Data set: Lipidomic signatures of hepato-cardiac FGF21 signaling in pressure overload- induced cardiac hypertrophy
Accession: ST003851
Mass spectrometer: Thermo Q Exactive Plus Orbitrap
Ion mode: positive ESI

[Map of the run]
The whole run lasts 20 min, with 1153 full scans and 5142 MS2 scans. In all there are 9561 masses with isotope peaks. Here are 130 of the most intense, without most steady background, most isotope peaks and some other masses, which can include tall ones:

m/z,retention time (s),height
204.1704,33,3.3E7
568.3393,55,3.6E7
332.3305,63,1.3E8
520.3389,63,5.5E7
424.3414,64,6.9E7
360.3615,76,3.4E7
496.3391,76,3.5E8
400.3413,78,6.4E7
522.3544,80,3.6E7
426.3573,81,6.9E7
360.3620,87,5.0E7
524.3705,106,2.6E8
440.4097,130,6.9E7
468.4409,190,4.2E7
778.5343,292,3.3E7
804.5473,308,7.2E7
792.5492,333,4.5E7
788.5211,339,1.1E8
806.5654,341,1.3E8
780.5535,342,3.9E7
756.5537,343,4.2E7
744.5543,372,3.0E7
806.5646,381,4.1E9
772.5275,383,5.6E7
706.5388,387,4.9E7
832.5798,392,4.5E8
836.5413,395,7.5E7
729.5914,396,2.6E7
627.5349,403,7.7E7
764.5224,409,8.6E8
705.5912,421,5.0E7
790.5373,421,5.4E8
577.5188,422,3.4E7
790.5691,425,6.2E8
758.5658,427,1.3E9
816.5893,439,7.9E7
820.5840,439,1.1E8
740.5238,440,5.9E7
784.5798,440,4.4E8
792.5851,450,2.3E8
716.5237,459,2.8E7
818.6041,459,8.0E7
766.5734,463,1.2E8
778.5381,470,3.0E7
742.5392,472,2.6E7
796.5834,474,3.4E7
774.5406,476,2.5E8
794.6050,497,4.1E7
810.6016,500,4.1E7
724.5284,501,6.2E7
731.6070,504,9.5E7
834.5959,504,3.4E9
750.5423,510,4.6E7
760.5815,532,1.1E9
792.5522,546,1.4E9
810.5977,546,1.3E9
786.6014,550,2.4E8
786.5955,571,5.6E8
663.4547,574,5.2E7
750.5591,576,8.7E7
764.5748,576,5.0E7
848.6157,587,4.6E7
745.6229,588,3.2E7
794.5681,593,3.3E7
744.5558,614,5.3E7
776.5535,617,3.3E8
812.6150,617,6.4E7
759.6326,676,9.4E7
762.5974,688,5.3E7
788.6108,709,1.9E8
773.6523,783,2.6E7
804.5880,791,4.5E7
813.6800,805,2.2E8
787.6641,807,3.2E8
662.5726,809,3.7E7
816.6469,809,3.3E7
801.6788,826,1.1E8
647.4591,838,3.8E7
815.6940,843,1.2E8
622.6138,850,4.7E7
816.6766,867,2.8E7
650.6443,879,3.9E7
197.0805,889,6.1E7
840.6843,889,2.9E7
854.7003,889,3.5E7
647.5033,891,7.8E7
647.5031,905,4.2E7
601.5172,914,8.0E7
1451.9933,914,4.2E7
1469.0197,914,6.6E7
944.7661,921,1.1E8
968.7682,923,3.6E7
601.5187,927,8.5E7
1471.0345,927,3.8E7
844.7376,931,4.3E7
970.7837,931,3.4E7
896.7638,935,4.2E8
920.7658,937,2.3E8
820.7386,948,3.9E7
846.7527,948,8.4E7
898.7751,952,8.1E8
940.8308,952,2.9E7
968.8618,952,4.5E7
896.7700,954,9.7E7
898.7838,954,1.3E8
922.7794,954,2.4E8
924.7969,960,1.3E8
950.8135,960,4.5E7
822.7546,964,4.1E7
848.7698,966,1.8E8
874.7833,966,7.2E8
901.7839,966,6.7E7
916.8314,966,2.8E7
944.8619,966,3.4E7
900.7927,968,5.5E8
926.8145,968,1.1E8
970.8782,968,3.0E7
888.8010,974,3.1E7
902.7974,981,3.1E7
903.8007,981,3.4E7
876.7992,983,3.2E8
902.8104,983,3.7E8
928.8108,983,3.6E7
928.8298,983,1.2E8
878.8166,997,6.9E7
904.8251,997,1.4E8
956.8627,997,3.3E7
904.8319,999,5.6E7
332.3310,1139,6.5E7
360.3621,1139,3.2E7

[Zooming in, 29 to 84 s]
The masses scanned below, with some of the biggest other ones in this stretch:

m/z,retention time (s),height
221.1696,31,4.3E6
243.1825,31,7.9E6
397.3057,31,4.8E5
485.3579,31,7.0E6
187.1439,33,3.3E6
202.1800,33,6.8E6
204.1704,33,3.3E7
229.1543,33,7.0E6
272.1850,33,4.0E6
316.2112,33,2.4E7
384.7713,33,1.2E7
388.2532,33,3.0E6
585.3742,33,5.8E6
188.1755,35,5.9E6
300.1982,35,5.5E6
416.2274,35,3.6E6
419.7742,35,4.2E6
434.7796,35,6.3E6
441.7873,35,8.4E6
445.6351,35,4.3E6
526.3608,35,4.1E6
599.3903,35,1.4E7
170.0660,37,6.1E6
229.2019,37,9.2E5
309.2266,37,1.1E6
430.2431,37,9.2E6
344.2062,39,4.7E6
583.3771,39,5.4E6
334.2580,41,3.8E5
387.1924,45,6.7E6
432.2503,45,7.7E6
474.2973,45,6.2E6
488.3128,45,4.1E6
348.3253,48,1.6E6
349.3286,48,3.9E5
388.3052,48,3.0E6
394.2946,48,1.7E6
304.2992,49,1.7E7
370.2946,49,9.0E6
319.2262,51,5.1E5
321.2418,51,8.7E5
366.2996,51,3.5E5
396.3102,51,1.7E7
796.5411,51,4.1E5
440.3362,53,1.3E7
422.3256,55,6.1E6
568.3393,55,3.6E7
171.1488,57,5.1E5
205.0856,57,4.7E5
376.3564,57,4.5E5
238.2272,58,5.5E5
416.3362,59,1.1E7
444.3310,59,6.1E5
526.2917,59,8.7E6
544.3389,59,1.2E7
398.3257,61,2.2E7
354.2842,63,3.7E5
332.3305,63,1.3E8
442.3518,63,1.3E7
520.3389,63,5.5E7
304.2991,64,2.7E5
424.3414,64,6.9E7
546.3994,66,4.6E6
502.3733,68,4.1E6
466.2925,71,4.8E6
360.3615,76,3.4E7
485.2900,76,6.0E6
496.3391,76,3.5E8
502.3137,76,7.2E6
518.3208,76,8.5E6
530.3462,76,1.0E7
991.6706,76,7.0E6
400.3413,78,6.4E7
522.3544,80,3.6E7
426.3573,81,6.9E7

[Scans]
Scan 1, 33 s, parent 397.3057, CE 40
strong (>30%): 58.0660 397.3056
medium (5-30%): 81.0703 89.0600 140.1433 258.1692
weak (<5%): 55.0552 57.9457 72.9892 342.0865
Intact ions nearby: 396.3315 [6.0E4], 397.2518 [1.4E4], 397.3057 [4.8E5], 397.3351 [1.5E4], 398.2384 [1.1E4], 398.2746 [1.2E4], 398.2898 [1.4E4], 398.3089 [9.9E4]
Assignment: The ion is C22H41N2O4+. (p = 0.98).
Annotated peaks: 55.0552 C4H7+ | 58.0660 C3H8N+ | 81.0703 C6H9+ | 140.1433 C9H18N+ | 258.1692 C13H24NO4+ | 397.3056 C22H41N2O4+ (precursor)
Candidates for C22H40N2O4 [M+H]+, with the chance of each: bis(2,2,6,6-tetramethylpiperidin-4-yl) butanedioate, CC1(C)CC(OC(=O)CCC(=O)OC2CC(C)(C)NC(C)(C)C2)CC(C)(C)N1 38% | CC(C(=O)OC1CC(C)(C)NC(C)(C)C1)C(=O)OC1CC(C)(C)NC(C)(C)C1 5% | CC1(C)CC(OC(=O)C(CC(=O)O)C2CC(C)(C)NC(C)(C)C2)CC(C)(C)N1 5% | none of these 52%

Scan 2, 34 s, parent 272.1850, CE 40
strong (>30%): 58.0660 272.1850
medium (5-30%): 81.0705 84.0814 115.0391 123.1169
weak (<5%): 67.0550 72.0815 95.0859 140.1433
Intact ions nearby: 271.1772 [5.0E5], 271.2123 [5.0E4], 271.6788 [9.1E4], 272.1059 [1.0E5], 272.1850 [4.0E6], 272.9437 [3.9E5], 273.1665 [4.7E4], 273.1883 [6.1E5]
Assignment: The ion is C14H26NO4+. (p = 1.00).
Annotated peaks: 58.0660 C3H8N+ | 72.0815 C4H10N+ | 81.0705 C6H9+ | 84.0814 C5H10N+ | 115.0391 C5H7O3+ | 123.1169 C9H15+ | 140.1433 C9H18N+ | 272.1850 C14H26NO4+ (precursor)

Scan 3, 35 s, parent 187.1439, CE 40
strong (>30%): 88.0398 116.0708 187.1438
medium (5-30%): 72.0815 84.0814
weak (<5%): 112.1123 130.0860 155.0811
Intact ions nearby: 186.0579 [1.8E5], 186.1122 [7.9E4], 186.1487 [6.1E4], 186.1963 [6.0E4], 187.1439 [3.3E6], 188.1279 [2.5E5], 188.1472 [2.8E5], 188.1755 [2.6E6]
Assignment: The ion is C9H19N2O2+. (p = 0.99).
Annotated peaks: 72.0815 C4H10N+ | 84.0814 C5H10N+ | 88.0398 C3H6NO2+ | 116.0708 C5H10NO2+ | 187.1438 C9H19N2O2+ (precursor)

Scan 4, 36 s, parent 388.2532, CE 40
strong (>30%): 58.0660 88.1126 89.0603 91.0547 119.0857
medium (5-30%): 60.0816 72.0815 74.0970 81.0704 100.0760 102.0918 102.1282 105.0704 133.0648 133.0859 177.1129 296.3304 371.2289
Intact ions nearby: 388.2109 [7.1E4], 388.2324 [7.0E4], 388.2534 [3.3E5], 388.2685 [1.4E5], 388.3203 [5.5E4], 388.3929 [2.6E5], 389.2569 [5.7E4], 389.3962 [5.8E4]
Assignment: The ion is C16H38NO9+. (p = 0.98).
Annotated peaks: 81.0704 C6H9+ | 89.0603 C4H9O2+ | 91.0547 C7H7+ | 105.0704 C8H9+ | 119.0857 C9H11+ | 133.0648 C9H9O+ | 133.0859 C6H13O3+ | 177.1129 C8H17O4+ | 371.2289 C16H35O9+

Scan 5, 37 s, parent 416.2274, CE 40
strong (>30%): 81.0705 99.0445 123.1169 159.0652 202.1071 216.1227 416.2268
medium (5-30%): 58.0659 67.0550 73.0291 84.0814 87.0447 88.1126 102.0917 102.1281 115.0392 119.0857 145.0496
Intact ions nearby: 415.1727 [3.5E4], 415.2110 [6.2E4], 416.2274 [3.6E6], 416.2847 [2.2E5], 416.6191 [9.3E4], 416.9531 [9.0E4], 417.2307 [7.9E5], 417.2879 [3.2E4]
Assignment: Ion C20H34NO8+, likely [M+H]+ of C20H33NO8; structure open. (p = 0.92).
Annotated peaks: 58.0659 C3H8N+ | 67.0550 C5H7+ | 73.0291 C3H5O2+ | 81.0705 C6H9+ | 84.0814 C5H10N+ | 87.0447 C4H7O2+ | 88.1126 C5H14N+ | 99.0445 C5H7O2+ | 102.0917 C5H12NO+ | 102.1281 C6H16N+ | 115.0392 C5H7O3+ | 119.0857 C9H11+ | 123.1169 C9H15+ | 145.0496 C6H9O4+ | 159.0652 C7H11O4+ | 202.1071 C9H16NO4+ | 216.1227 C10H18NO4+ | 416.2268 C20H34NO8+ (precursor)

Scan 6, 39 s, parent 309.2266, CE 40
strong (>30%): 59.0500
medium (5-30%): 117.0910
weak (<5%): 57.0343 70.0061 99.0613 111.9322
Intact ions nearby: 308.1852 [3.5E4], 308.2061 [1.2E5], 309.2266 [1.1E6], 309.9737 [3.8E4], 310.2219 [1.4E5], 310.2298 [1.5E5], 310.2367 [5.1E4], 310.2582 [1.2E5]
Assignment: Ion C15H33O6+, likely [M+H]+ of C15H32O6; structure open. (p = 1.00).
Annotated peaks: 59.0500 C3H7O+ | 117.0910 C6H13O2+
Candidates for C15H32O6 [M+H]+, with the chance of each: PPG (5), CC(O)COC(C)COC(C)COC(C)COC(C)CO 28% | CC(O)COCC(C)OC(C)COCC(C)OC(C)CO 8% | CC(O)COC(C)COCC(C)OCC(C)OCC(C)O 4% | OCCCOCCCOCCCOCCCOCCCO 3% | none of these 57%

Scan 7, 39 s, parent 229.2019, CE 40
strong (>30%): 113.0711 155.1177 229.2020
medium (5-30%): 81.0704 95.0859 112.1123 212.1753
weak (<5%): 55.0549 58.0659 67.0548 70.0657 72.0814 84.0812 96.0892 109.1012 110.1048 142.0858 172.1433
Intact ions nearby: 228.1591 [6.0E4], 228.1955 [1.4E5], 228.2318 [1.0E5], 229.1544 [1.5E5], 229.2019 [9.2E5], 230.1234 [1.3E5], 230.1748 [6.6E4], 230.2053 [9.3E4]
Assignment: Ion C11H25N4O+, likely [M+H]+ of C11H24N4O; structure open. (p = 0.89).
Annotated peaks: 55.0549 C4H7+ | 58.0659 C3H8N+ | 67.0548 C5H7+ | 70.0657 C4H8N+ | 81.0704 C6H9+ | 95.0859 C7H11+ | 109.1012 C8H13+ | 112.1123 C7H14N+ | 113.0711 C5H9N2O+ | 155.1177 C8H15N2O+ | 212.1753 C11H22N3O+ | 229.2020 C11H25N4O+ (precursor)
Candidates for C11H24N4O [M+H]+, with the chance of each: NCCCNCCCCN1CCCNC1=O (in silico) 15% | N-(3-aminopropyl)-N'-(3-isocyanatopropyl)butane-1,4-diamine, NCCCNCCCCNCCCN=C=O 3% | none of these 82%

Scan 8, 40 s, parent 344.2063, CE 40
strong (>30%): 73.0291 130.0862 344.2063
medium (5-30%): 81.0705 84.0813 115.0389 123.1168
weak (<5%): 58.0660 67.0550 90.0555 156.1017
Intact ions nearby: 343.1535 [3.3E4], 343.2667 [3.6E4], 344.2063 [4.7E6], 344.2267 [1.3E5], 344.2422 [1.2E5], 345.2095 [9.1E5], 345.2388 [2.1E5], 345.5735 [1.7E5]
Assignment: The ion is C17H30NO6+. (p = 0.97).
Annotated peaks: 58.0660 C3H8N+ | 73.0291 C3H5O2+ | 81.0705 C6H9+ | 84.0813 C5H10N+ | 115.0389 C5H7O3+ | 123.1168 C9H15+ | 130.0862 C6H12NO2+ | 156.1017 C8H14NO2+ | 344.2063 C17H30NO6+ (precursor)

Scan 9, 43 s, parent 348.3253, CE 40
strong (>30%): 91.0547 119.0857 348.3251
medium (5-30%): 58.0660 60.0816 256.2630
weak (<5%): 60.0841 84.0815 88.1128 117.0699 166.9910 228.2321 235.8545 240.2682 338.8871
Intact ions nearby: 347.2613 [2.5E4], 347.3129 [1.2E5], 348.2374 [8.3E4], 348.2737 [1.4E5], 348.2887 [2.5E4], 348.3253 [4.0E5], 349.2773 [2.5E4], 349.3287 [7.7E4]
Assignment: The ion is C23H42NO+. (p = 0.99).
Annotated peaks: 58.0660 C3H8N+ | 60.0816 C3H10N+ | 84.0815 C5H10N+ | 88.1128 C5H14N+ | 91.0547 C7H7+ | 117.0699 C9H9+ | 119.0857 C9H11+ | 228.2321 C14H30NO+ | 240.2682 C16H34N+ | 256.2630 C16H34NO+ | 348.3251 C23H42NO+ (precursor)

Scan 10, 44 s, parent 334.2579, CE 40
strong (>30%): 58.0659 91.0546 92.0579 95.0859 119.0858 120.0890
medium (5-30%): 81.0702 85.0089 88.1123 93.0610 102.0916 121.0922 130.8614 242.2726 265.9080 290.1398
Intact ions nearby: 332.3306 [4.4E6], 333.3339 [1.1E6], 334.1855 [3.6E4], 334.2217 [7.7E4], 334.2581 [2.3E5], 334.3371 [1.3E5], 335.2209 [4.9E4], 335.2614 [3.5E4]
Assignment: Ion formula probably C17H36NO5+. Another ion of the same compound would help confirm this. The spectrum may be mixed.

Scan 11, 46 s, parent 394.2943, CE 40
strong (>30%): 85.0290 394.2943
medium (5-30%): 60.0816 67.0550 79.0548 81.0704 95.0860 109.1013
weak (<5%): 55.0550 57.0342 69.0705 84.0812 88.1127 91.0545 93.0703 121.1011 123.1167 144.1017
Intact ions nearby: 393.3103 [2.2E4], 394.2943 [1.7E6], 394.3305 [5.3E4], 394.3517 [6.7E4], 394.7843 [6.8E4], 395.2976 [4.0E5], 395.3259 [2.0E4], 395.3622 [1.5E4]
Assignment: CAR 16:3, C23H39NO4, [M+H]+; acylcarnitine by its class-specific fragments.
Annotated peaks: 60.0816 C3H10N+ | 67.0550 C5H7+ | 79.0548 C6H7+ | 81.0704 C6H9+ | 85.0290 C4H5O2+ | 88.1127 C5H14N+ | 95.0860 C7H11+ | 109.1013 C8H13+ | 394.2943 C23H40NO4+ (precursor)

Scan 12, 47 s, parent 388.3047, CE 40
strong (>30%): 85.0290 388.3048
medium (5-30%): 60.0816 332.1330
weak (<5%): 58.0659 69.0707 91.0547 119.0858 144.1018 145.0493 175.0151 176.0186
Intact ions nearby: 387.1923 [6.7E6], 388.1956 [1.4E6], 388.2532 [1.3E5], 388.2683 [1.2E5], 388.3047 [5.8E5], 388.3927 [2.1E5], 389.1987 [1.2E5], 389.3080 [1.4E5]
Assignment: The ion is C21H42NO5+. (p = 1.00).
Annotated peaks: 60.0816 C3H10N+ | 85.0290 C4H5O2+ | 91.0547 C7H7+ | 388.3048 C21H42NO5+ (precursor)

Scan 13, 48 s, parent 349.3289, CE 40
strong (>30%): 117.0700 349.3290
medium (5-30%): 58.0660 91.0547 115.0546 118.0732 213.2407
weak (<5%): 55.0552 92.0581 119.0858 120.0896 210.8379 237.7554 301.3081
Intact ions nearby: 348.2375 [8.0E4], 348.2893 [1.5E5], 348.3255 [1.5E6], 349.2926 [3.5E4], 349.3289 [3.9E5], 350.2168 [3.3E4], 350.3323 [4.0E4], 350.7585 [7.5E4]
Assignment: The ion is C23H42NO+. (p = 0.98) Likely class: Benzene and substituted derivatives. The selected precursor is its M+1 isotope peak.

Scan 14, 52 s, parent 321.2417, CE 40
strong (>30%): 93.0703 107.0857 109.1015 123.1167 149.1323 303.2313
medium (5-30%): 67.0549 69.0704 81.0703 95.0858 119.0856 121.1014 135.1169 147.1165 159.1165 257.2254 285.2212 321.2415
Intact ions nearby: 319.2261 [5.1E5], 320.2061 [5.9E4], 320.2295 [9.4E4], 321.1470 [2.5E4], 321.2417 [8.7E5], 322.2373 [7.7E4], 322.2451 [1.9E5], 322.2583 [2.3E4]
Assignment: The ion is C20H33O3+. (p = 1.00). Likely class: Prenol lipids.
Annotated peaks: 67.0549 C5H7+ | 69.0704 C5H9+ | 81.0703 C6H9+ | 93.0703 C7H9+ | 95.0858 C7H11+ | 107.0857 C8H11+ | 109.1015 C8H13+ | 119.0856 C9H11+ | 121.1014 C9H13+ | 123.1167 C9H15+ | 135.1169 C10H15+ | 147.1165 C11H15+ | 149.1323 C11H17+ | 159.1165 C12H15+ | 285.2212 C20H29O+ | 303.2313 C20H31O2+ | 321.2415 C20H33O3+ (precursor)

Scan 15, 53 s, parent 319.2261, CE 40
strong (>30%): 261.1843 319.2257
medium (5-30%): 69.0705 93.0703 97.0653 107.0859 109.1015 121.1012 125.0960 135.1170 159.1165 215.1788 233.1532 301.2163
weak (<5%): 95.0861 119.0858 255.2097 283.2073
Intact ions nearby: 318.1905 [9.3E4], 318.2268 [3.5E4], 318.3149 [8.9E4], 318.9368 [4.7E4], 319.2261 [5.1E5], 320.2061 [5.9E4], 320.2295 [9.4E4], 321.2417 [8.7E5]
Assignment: The ion is C20H31O3+. (p = 1.00).
Annotated peaks: 69.0705 C5H9+ | 93.0703 C7H9+ | 95.0861 C7H11+ | 97.0653 C6H9O+ | 107.0859 C8H11+ | 109.1015 C8H13+ | 119.0858 C9H11+ | 121.1012 C9H13+ | 125.0960 C8H13O+ | 135.1170 C10H15+ | 159.1165 C12H15+ | 215.1788 C16H23+ | 233.1532 C15H21O2+ | 261.1843 C17H25O2+ | 283.2073 C20H27O+ | 301.2163 C20H29O2+ | 319.2257 C20H31O3+ (precursor)

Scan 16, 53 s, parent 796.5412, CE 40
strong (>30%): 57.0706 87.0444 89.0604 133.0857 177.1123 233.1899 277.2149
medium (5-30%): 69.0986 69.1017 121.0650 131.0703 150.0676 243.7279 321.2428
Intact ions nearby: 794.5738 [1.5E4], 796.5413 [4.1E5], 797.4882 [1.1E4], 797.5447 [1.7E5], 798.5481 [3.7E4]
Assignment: Ion C40H78NO14+, likely [M+NH4]+ of C40H74O14; structure open. (p = 0.94).
Annotated peaks: 57.0706 C4H9+ | 87.0444 C4H7O2+ | 89.0604 C4H9O2+ | 121.0650 C8H9O+ | 131.0703 C6H11O3+ | 133.0857 C6H13O3+ | 150.0676 C9H10O2+• | 177.1123 C8H17O4+ | 233.1899 C16H25O+ | 321.2428 C20H33O3+
Candidates for C40H74O14 [M+NH4]+, with the chance of each: Triton X-100.13, CC(C)(C)CC(C)(C)c1ccc(OCCOCCOCCOCCOCCOCCOCCOCCOCCOCCOCCOCCOCCO)cc1 48% | CCCCCCCCc1ccc(OCCOCCOCCOCCOCCOCCOCCOCCOCCOCCOCCOCCOCCO)cc1 15% | none of these 37%

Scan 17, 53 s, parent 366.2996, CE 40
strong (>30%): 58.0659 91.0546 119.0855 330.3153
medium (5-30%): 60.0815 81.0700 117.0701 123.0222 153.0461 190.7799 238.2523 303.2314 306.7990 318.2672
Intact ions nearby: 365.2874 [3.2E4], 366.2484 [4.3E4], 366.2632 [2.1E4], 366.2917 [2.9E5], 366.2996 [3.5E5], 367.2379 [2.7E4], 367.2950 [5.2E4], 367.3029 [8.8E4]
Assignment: Small ions: 119.0855 C9H11+, 117.0701 C9H9+, 91.0546 C7H7+, 81.0700 C6H9+, 60.0815 C3H10N+, 58.0659 C3H8N+. No formula scored well. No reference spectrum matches. The spectrum may be mixed.

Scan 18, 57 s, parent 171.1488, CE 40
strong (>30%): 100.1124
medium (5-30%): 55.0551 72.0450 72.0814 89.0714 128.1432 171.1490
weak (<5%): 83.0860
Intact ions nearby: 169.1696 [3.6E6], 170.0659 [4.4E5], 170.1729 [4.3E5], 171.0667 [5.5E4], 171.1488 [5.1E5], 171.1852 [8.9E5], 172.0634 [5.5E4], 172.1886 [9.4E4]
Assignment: Ion C9H19N2O+, likely [M+H]+ of C9H18N2O; structure open. (p = 0.92).
Annotated peaks: 55.0551 C4H7+ | 72.0450 C3H6NO+ | 72.0814 C4H10N+ | 89.0714 C3H9N2O+ | 100.1124 C6H14N+ | 128.1432 C8H18N+ | 171.1490 C9H19N2O+ (precursor)
Candidates for C9H18N2O [M+H]+, with the chance of each: 3-amino-N-cyclohexylpropanamide, NCCC(=O)NC1CCCCC1 4% | 1-Cyclohexyl-3-ethylurea, CCNC(=O)NC1CCCCC1 4% | 2-amino-N-cyclohexylpropanamide, CC(N)C(=O)NC1CCCCC1 3% | none of these 89%

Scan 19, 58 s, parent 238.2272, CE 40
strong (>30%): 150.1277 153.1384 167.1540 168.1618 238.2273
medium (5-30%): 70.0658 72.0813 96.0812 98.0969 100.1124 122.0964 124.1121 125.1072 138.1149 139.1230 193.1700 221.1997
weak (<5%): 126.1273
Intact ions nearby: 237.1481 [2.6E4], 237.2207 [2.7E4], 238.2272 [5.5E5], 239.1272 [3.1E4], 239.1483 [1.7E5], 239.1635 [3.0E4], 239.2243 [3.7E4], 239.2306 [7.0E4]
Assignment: The ion is C14H28N3+. (p = 0.95).
Annotated peaks: 70.0658 C4H8N+ | 72.0813 C4H10N+ | 96.0812 C6H10N+ | 98.0969 C6H12N+ | 100.1124 C6H14N+ | 122.0964 C8H12N+ | 124.1121 C8H14N+ | 125.1072 C7H13N2+ | 126.1273 C8H16N+ | 139.1230 C8H15N2+ | 150.1277 C10H16N+ | 153.1384 C9H17N2+ | 167.1540 C10H19N2+ | 193.1700 C12H21N2+ | 238.2273 C14H28N3+ (precursor)

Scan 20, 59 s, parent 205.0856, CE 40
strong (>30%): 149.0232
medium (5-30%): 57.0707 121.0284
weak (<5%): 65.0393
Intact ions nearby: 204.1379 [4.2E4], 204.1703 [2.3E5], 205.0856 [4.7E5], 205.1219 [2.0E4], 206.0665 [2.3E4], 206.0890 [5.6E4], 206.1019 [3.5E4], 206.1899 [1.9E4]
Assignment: The ion is C12H13O3+. (p = 1.00). Likely class: Benzene and substituted derivatives.
Annotated peaks: 57.0707 C4H9+ | 65.0393 C5H5+ | 121.0284 C7H5O2+ | 149.0232 C8H5O3+

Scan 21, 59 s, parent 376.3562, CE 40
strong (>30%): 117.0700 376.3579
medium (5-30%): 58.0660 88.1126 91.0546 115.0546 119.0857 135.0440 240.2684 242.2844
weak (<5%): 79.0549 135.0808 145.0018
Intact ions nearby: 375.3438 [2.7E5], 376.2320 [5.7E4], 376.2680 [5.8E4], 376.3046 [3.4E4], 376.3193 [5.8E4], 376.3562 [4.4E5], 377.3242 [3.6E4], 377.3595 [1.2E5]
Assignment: The ion is C25H46NO+. (p = 0.99). Likely class: Benzene and substituted derivatives.
Annotated peaks: 58.0660 C3H8N+ | 88.1126 C5H14N+ | 91.0546 C7H7+ | 115.0546 C9H7+ | 117.0700 C9H9+ | 119.0857 C9H11+ | 240.2684 C16H34N+ | 242.2844 C16H36N+ | 376.3579 C25H46NO+ (precursor)

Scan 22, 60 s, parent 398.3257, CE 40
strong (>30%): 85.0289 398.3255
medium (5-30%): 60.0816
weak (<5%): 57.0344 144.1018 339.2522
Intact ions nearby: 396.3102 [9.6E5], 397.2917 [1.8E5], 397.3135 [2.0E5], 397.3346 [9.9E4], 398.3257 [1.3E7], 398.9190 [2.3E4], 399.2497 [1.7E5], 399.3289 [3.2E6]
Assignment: The ion is C23H44NO4+. (p = 1.00). Likely class: Fatty Acyls.
Annotated peaks: 60.0816 C3H10N+ | 85.0289 C4H5O2+ | 398.3255 C23H44NO4+ (precursor)

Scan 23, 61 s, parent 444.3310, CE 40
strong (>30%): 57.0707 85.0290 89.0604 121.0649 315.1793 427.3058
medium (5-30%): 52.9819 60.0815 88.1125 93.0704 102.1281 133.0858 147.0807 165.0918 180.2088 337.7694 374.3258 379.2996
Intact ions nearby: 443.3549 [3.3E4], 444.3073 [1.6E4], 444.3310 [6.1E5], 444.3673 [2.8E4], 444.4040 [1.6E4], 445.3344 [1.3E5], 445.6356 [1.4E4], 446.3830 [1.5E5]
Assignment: Fragments are those of a acylcarnitine. Mass fits CAR 17:1;O2, C24H45NO6, as [M+H]+.
Annotated peaks: 57.0707 C4H9+ | 60.0815 C3H10N+ | 85.0290 C4H5O2+ | 88.1125 C5H14N+ | 93.0704 C7H9+ | 102.1281 C6H16N+ | 121.0649 C8H9O+ | 147.0807 C10H11O+ | 165.0918 C10H13O2+ | 315.1793 C16H27O6+ | 374.3258 C21H44NO4+ | 427.3058 C24H43O6+

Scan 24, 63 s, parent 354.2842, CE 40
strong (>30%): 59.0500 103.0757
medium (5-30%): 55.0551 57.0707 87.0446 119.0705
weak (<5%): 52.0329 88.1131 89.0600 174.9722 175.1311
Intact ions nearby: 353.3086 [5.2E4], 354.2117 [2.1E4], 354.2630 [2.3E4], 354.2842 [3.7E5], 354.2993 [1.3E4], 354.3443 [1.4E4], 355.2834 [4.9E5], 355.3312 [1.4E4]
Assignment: Ion C17H40NO6+, likely [M+NH4]+ of C17H36O6; structure open. (p = 0.95).
Annotated peaks: 55.0551 C4H7+ | 57.0707 C4H9+ | 59.0500 C3H7O+ | 87.0446 C4H7O2+ | 89.0600 C4H9O2+ | 103.0757 C5H11O2+ | 119.0705 C5H11O3+
Candidates for C17H36O6 [M+NH4]+, with the chance of each: CCCCOCCOCCOCOCCOCCOCCCC 29% | none of these 71%

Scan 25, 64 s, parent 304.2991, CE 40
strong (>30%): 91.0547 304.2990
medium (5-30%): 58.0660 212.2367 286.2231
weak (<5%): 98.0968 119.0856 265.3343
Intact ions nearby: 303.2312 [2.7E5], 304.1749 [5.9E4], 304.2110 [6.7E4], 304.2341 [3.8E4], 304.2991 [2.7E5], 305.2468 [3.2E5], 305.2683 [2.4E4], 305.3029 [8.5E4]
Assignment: The ion is C21H38N+. (p = 1.00). Likely class: Benzene and substituted derivatives.
Annotated peaks: 58.0660 C3H8N+ | 91.0547 C7H7+ | 119.0856 C9H11+ | 212.2367 C14H30N+ | 304.2990 C21H38N+ (precursor)

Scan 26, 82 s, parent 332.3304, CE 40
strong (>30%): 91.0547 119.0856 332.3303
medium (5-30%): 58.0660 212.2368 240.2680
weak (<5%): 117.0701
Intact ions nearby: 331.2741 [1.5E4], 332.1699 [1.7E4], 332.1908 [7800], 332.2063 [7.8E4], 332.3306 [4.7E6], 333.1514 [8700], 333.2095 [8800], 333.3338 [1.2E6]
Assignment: Ion formula probably C23H42N+. (p = 0.79).
Annotated peaks: 58.0660 C3H8N+ | 91.0547 C7H7+ | 117.0701 C9H9+ | 119.0856 C9H11+ | 212.2368 C14H30N+ | 240.2680 C16H34N+ | 332.3303 C23H42N+ (precursor)
Candidates for C23H42N [M]+, with the chance of each: dodecyl-[(4-ethylphenyl)methyl]-dimethylazanium, CCCCCCCCCCCC[N+](C)(C)Cc1ccc(CC)cc1 27% | Benzyl-dimethyl-tetradecylammonium, CCCCCCCCCCCCCC[N+](C)(C)Cc1ccccc1 8% | dodecyl-dimethyl-(1-phenylpropan-2-yl)azanium, CCCCCCCCCCCC[N+](C)(C)C(C)Cc1ccccc1 6% | none of these 59%

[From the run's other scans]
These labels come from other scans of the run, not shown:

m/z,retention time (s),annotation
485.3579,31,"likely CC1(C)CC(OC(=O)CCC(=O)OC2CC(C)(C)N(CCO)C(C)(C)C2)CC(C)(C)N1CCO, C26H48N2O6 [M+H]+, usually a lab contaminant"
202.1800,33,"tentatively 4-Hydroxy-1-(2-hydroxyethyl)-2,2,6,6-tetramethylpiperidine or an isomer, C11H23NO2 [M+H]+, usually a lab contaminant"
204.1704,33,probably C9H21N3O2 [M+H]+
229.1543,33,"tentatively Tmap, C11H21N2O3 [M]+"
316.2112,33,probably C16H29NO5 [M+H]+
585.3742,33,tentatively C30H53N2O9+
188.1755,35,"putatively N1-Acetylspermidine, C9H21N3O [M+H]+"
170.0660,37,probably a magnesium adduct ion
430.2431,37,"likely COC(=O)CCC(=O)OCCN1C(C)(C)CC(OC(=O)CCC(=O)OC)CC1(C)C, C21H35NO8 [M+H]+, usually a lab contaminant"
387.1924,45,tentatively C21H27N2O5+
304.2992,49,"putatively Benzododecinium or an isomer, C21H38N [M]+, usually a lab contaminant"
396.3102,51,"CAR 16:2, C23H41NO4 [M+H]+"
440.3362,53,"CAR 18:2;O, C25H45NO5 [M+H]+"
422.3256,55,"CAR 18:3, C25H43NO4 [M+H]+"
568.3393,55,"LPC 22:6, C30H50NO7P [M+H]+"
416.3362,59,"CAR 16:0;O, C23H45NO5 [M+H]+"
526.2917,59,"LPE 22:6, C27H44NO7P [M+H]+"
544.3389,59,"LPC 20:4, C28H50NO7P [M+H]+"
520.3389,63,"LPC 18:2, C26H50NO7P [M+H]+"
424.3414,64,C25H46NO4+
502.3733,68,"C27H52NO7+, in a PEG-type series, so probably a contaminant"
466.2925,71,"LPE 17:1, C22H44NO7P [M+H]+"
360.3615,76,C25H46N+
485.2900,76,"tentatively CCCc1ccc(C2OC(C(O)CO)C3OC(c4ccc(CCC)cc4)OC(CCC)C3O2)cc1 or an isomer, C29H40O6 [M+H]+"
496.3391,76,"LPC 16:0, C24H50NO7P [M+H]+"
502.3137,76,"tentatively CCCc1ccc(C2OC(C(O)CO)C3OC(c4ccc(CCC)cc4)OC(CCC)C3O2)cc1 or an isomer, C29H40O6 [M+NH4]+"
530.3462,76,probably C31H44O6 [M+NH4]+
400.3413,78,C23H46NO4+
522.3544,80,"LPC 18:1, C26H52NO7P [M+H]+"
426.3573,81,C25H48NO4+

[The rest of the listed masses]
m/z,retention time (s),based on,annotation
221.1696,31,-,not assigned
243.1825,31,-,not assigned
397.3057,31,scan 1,C22H41N2O4+
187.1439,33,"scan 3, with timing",probably [M+H-NH3]+ of the molecule that gives 204.1704 (C9H21N3O2)
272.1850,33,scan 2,C14H26NO4+
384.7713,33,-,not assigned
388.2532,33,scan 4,"C16H38NO9+, in a PEG-type series, so probably a contaminant"
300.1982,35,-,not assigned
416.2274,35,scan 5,probably C20H33NO8 [M+H]+
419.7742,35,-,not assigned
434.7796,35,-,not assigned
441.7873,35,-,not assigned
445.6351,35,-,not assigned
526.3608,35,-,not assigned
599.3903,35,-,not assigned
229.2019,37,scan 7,probably C11H24N4O [M+H]+
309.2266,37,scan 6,probably C15H32O6 [M+H]+
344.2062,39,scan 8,C17H30NO6+
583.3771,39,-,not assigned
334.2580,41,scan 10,tentatively C17H36NO5+ (the spectrum may be mixed)
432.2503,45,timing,probably [M+K]+ of the molecule that gives 394.2946 (CAR 16:3)
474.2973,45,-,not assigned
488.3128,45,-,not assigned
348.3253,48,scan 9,C23H42NO+
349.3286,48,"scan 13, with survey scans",probably an isotope peak of 348.3253
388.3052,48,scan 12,C21H42NO5+
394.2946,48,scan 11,"CAR 16:3, C23H39NO4 [M+H]+"
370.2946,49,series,"likely a PEG-type polymer or detergent, in a series with steps of C2H4O"
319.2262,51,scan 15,C20H31O3+
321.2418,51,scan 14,C20H33O3+
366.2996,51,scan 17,not assigned
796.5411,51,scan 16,probably C40H74O14 [M+NH4]+
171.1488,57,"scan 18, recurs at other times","probably C9H18N2O [M+H]+ (perhaps background, or a peak's tail)"
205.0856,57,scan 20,C12H13O3+
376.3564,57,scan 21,C25H46NO+
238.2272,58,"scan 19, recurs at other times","C14H28N3+ (perhaps background, or a peak's tail)"
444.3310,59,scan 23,"CAR 17:1;O2, C24H45NO6 [M+H]+"
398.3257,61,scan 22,C23H44NO4+
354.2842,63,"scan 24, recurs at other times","probably C17H36O6 [M+NH4]+ (perhaps background, or a peak's tail)"
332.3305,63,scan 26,tentatively C23H42N+
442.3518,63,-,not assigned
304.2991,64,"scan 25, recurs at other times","C21H38N+ (perhaps background, or a peak's tail)"
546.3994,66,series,"likely a PEG-type polymer or detergent, in a series with steps of C2H4O"
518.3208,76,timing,probably [M+Na]+ of the molecule that gives 496.3391 (LPC 16:0)
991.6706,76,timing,probably [2M+H]+ of the molecule that gives 496.3391 (LPC 16:0)

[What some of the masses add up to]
- At 33 s, 2 masses probably come from one molecule, C9H21N3O2: 204.1704 [M+H]+ and 187.1439 [M+H-NH3]+.
- At 48 s, 2 masses probably come from one molecule, CAR 16:3 (C23H39NO4): 394.2946 [M+H]+ and 432.2503 [M+K]+.
- At 76 s, 3 masses probably come from one molecule, LPC 16:0 (C24H50NO7P): 496.3391 [M+H]+, 518.3208 [M+Na]+ and 991.6706 [2M+H]+.